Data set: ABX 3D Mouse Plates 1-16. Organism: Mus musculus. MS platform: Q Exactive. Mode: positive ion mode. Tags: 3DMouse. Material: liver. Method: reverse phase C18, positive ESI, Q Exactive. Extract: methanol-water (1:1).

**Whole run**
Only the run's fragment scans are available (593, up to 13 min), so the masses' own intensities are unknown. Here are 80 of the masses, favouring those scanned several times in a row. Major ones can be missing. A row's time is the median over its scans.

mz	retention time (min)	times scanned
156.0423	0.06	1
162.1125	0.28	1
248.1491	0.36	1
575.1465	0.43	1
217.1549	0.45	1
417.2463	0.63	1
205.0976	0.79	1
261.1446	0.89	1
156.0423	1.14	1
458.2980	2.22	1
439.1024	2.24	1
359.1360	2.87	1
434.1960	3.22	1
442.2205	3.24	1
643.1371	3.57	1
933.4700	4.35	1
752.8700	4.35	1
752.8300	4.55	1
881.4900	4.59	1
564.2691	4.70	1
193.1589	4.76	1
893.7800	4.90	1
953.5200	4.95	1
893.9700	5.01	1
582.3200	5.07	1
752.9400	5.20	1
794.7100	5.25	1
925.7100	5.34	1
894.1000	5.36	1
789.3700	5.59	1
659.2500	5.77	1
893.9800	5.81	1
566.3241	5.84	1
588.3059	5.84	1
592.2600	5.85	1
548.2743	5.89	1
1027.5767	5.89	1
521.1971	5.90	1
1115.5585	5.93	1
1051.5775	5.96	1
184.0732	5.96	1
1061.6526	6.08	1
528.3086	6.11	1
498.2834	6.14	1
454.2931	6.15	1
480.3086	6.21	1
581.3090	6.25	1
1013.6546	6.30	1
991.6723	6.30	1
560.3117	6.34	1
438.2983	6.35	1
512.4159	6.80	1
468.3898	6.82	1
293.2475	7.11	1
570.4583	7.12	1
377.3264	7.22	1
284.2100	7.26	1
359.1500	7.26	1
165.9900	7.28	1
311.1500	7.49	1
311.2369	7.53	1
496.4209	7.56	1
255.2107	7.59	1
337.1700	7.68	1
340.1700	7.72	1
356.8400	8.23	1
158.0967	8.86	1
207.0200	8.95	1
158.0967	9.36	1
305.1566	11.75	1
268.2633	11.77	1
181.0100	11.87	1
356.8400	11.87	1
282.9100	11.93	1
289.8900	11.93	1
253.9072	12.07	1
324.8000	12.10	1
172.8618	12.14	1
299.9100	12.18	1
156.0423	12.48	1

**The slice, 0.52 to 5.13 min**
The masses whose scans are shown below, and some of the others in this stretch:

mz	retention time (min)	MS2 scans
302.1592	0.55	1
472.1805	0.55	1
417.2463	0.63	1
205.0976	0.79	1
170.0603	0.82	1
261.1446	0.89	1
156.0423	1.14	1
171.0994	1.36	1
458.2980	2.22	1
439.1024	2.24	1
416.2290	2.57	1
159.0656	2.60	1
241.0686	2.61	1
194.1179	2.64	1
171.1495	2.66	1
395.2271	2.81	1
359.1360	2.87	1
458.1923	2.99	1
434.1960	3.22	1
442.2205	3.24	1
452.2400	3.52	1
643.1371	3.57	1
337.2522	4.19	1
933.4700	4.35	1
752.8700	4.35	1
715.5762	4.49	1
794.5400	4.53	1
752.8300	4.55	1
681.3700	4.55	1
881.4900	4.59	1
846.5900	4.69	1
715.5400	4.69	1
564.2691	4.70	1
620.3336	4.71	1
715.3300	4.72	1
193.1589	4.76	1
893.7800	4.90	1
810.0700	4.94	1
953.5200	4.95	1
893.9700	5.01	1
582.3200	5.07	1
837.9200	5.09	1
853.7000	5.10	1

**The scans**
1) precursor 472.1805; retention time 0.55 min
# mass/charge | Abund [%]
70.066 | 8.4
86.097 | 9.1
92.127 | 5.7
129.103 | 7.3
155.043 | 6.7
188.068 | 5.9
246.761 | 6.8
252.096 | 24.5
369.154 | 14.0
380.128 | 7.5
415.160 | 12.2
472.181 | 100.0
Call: Best ion formula, uncertain: C20H27N5NaO7+. (p = 0.82)

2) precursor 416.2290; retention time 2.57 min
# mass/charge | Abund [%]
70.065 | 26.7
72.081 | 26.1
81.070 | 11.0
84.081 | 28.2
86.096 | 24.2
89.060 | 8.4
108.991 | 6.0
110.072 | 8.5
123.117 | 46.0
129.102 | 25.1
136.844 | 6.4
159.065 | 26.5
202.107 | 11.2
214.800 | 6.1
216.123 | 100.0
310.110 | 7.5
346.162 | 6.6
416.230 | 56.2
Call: Best ion formula, uncertain: C20H34NO8+. (p = 0.68)

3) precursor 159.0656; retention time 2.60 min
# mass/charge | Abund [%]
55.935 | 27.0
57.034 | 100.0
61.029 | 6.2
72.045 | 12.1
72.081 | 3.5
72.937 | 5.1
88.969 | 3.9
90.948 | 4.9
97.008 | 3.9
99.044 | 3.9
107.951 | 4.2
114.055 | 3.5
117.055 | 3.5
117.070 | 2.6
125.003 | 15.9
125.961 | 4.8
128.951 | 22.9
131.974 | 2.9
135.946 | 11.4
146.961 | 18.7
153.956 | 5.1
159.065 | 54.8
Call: Best ion formula, uncertain: C7H11O4+. Possibly formed in the source.

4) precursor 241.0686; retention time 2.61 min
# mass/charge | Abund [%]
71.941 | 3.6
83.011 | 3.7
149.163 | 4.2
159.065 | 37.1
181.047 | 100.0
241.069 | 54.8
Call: Losses from the precursor: C2H4O2 to 181.047. Tentatively triacetin, CC(=O)OCC(COC(C)=O)OC(C)=O (C9H14O6, [M+Na]+). (p = 0.69). Class: Glycerolipids.
Structure candidates for C9H14O6 [M+Na]+, most likely first: triacetin, CC(=O)OCC(COC(C)=O)OC(C)=O 69%; other 31%

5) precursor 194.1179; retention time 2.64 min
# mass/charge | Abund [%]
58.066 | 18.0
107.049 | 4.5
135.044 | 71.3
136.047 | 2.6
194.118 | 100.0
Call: Losses from the precursor: C3H9N to 135.044. Tentatively (4-carboxyphenyl)methyl-trimethylazanium, C[N+](C)(C)Cc1ccc(C(=O)O)cc1 (C11H16NO2, [M]+). (p = 0.58).
Structure candidates for C11H16NO2 [M]+, most likely first: (4-carboxyphenyl)methyl-trimethylazanium, C[N+](C)(C)Cc1ccc(C(=O)O)cc1 58%; (3-carboxyphenyl)methyl-trimethylazanium, C[N+](C)(C)Cc1cccc(C(=O)O)c1 6%; other 36%

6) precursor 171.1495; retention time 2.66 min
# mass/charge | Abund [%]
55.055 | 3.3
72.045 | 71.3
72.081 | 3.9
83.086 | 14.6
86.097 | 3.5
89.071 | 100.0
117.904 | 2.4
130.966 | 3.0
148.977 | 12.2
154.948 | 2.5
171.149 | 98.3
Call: Ion C9H19N2O+, likely [M+H]+ of C9H18N2O; structure open. (p = 0.90).
Structure candidates for C9H18N2O [M+H]+, most likely first: 3-Cyclohexyl-1,1-dimethylurea, CN(C)C(=O)NC1CCCCC1 28%; other 72%

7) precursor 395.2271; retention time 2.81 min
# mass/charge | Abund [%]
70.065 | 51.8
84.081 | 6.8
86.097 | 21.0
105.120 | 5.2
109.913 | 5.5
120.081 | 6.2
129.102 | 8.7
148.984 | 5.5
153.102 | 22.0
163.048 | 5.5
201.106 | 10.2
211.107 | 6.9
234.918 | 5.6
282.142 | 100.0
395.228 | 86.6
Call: Best ion formula, uncertain: C17H32N4NaO5+. (p = 0.54)

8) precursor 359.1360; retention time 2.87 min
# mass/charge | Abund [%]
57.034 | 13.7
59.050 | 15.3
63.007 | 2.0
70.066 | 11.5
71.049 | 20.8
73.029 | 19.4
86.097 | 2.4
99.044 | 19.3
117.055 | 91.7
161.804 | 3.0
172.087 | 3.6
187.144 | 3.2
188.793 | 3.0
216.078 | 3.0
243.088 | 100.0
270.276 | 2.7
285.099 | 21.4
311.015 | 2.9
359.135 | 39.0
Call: Tentatively CC(=O)C(O)C(O)Cn1c2nc(=O)[nH]c(=O)c-2nc2cc(C)c(C)cc21 or a related isomer (C17H18N4O5, [M+H]+). (p = 0.50).
Structure candidates, most likely first: CC(=O)C(O)C(O)Cn1c2nc(=O)[nH]c(=O)c-2nc2cc(C)c(C)cc21 as [M+H]+ 17%; Cc1cc2nc3c(=O)[nH]c(=O)nc-3n(CC3OCC(O)C3O)c2cc1C as [M+H]+ 15%; Riboflavin, Cc1cc2nc3c(=O)[nH]c(=O)nc-3n(CC(O)C(O)C(O)CO)c2cc1C as [M+H-H2O]+ 5%; Cc1cc2nc3c(=O)[nH]c(=O)nc-3n(CC(O)C3COCO3)c2cc1C as [M+H]+ 4%; other 59%

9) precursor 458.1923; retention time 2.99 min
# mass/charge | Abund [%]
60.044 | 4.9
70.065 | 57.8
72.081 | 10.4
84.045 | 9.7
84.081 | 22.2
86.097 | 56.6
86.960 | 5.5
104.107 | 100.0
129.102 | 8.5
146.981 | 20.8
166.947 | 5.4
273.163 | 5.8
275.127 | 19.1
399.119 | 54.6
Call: Losses from the precursor: C3H9N to 399.119. Best ion formula, uncertain: C23H28N3O7+. This spectrum alone may not be enough to confirm it. (p = 0.67).
Structure candidates for C23H27N3O7 [M+H]+, most likely first: Phe-Tyr-Glu, NC(Cc1ccccc1)C(=O)NC(Cc1ccc(O)cc1)C(=O)NC(CCC(=O)O)C(=O)O 14%; Tyr-Phe-Glu, NC(Cc1ccc(O)cc1)C(=O)NC(Cc1ccccc1)C(=O)NC(CCC(=O)O)C(=O)O 7%; other 79%

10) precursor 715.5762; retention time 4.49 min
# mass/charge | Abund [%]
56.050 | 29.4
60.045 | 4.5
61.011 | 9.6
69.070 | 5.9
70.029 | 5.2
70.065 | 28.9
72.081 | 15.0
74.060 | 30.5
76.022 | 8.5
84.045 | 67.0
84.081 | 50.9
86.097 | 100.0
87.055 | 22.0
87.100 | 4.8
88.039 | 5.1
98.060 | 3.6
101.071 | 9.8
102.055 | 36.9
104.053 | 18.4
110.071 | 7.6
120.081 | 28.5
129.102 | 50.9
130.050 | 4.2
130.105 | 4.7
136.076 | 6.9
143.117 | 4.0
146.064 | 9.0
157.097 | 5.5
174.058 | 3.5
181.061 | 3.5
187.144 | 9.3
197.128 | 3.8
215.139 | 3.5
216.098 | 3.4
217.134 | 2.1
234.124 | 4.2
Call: By mass alone: 129.102 C6H13N2O+, 102.055 C4H8NO2+, 86.097 C5H12N+, 84.081 C5H10N+, 84.045 C4H6NO+. Formula: undetermined. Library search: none.

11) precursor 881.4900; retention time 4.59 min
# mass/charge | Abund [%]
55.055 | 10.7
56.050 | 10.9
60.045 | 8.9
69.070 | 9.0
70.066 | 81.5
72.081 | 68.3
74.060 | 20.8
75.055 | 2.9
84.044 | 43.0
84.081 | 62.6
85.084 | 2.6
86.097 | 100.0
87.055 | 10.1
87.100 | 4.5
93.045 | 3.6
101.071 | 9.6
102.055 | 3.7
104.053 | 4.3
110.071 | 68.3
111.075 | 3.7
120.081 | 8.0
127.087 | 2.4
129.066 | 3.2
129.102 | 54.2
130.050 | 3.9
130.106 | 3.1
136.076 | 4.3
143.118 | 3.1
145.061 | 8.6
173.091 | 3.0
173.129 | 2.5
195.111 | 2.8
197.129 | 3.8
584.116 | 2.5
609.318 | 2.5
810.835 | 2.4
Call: By mass alone: 110.071 C5H8N3+, 86.097 C5H12N+, 84.081 C5H10N+, 72.081 C4H10N+, 70.066 C4H8N+. Formula: undetermined. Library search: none.

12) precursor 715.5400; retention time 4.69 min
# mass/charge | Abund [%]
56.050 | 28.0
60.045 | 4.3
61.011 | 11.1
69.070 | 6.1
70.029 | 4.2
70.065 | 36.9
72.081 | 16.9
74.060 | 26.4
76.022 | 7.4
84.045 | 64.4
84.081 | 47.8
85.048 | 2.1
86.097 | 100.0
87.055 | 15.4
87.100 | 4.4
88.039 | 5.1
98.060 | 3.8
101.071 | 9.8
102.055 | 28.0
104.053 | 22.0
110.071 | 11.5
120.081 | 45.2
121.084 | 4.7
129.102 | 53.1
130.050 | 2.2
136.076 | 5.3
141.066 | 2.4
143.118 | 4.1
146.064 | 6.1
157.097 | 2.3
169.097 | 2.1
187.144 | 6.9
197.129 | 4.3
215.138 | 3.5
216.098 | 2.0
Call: By mass alone: 129.102 C6H13N2O+, 120.081 C8H10N+, 86.097 C5H12N+, 84.081 C5H10N+, 84.045 C4H6NO+. Formula: undetermined. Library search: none.

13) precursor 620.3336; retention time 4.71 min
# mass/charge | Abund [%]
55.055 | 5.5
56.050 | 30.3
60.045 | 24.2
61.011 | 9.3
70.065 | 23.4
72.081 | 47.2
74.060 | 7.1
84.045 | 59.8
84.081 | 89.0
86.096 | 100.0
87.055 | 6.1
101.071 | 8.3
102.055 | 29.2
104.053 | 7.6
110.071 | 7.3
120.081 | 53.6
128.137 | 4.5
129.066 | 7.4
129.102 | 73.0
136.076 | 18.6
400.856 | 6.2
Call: By mass alone: 120.081 C8H10N+, 86.096 C5H12N+, 84.081 C5H10N+, 84.045 C4H6NO+, 72.081 C4H10N+. Tentative formulas, best first: C35H46N3O7+, score 0.18. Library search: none.

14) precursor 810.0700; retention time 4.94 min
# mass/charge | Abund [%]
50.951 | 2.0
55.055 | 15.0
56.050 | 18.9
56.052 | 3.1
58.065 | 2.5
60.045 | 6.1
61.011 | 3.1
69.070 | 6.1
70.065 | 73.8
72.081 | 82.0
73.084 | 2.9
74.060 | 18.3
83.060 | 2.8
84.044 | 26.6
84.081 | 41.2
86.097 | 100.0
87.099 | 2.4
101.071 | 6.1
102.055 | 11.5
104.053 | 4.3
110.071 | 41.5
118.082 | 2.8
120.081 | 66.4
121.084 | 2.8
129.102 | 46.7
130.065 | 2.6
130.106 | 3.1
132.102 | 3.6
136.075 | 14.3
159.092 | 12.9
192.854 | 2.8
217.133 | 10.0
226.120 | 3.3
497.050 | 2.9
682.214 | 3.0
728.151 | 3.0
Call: By mass alone: 129.102 C6H13N2O+, 120.081 C8H10N+, 86.097 C5H12N+, 72.081 C4H10N+, 70.065 C4H8N+. Formula: undetermined. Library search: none.

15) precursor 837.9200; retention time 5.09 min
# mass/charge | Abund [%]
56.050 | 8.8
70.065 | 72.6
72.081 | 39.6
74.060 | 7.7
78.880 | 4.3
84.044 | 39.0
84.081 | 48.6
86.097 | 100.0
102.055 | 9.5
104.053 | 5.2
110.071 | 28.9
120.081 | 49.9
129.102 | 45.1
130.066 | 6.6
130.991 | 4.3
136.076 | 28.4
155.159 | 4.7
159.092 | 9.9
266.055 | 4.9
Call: By mass alone: 129.102 C6H13N2O+, 120.081 C8H10N+, 86.097 C5H12N+, 84.081 C5H10N+, 70.065 C4H8N+. Formula: undetermined. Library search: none.

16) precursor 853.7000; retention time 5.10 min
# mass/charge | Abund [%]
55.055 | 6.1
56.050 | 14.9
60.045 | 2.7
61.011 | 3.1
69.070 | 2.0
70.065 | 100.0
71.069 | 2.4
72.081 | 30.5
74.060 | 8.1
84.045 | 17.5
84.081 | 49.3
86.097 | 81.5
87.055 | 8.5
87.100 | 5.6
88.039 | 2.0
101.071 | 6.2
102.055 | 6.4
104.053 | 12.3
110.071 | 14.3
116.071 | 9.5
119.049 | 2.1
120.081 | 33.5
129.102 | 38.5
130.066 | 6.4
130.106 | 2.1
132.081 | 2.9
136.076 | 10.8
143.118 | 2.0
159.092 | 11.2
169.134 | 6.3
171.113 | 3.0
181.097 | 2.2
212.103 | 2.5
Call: By mass alone: 129.102 C6H13N2O+, 120.081 C8H10N+, 86.097 C5H12N+, 84.081 C5H10N+, 70.065 C4H8N+. Formula: undetermined. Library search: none.

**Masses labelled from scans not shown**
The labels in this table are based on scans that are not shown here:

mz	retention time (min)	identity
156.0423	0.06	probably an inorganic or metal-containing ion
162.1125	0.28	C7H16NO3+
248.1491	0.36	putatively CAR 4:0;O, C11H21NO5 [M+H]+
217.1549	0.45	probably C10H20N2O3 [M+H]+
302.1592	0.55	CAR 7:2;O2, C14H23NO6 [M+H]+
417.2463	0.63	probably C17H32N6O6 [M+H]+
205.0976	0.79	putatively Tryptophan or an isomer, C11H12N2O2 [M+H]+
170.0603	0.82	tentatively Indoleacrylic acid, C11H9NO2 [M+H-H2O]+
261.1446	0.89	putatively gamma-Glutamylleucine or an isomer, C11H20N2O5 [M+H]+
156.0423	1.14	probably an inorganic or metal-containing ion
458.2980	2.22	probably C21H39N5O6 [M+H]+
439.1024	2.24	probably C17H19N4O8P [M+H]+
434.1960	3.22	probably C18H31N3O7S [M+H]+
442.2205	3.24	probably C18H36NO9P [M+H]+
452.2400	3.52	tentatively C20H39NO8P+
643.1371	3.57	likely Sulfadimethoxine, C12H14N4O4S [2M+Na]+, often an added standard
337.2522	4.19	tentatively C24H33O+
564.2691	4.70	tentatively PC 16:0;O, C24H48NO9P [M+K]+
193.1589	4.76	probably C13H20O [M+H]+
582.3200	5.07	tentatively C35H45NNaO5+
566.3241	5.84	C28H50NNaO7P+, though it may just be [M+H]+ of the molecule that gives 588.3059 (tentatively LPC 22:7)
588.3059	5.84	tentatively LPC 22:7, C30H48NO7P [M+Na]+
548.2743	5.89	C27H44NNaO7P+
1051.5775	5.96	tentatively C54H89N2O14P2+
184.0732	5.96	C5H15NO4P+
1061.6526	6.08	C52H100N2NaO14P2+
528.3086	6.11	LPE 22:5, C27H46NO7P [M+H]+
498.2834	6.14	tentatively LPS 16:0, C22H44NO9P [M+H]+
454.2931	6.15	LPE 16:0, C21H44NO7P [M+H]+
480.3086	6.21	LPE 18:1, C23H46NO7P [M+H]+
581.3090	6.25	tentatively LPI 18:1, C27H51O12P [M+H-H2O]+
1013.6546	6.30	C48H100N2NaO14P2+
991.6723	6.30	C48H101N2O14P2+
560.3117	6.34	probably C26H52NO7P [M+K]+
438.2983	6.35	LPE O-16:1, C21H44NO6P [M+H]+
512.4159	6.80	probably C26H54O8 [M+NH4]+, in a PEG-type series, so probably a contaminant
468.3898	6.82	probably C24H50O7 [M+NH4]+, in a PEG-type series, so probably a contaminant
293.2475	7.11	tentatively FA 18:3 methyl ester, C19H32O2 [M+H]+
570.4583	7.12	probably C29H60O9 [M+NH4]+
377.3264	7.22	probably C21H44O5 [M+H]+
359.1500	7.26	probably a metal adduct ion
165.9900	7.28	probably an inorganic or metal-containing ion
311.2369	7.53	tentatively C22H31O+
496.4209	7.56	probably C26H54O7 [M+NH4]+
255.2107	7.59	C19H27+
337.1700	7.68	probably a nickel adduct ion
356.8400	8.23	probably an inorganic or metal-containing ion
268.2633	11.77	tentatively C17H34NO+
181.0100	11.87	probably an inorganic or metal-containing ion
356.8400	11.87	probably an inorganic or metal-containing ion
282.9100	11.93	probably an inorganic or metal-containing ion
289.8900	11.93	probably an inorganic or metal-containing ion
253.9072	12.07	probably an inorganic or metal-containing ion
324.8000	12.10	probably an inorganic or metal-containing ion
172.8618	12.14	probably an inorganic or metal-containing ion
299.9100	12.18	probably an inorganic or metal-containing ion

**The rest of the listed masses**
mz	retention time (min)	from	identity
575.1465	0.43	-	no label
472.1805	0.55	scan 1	tentatively C20H27N5NaO7+
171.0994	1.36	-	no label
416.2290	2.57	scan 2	tentatively C20H34NO8+
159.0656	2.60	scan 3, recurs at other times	tentatively C7H11O4+ (perhaps background, or a peak's tail)
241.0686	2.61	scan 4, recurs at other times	tentatively triacetin, C9H14O6 [M+Na]+ (perhaps background, or a peak's tail)
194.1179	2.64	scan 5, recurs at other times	tentatively (4-carboxyphenyl)methyl-trimethylazanium, C11H16NO2 [M]+, usually a lab contaminant (perhaps background, or a peak's tail)
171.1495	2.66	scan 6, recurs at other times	probably C9H18N2O [M+H]+ (perhaps background, or a peak's tail)
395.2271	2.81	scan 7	tentatively C17H32N4NaO5+
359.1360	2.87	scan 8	tentatively CC(=O)C(O)C(O)Cn1c2nc(=O)[nH]c(=O)c-2nc2cc(C)c(C)cc21 or an isomer, C17H18N4O5 [M+H]+
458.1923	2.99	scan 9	tentatively C23H28N3O7+
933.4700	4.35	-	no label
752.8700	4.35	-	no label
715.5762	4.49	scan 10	no label
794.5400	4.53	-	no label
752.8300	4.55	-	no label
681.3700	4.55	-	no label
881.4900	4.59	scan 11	no label
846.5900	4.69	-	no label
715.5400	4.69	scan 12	no label
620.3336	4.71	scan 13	no label
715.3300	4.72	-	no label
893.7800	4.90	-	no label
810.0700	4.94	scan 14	no label
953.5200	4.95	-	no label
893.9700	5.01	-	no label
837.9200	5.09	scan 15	no label
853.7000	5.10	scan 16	no label
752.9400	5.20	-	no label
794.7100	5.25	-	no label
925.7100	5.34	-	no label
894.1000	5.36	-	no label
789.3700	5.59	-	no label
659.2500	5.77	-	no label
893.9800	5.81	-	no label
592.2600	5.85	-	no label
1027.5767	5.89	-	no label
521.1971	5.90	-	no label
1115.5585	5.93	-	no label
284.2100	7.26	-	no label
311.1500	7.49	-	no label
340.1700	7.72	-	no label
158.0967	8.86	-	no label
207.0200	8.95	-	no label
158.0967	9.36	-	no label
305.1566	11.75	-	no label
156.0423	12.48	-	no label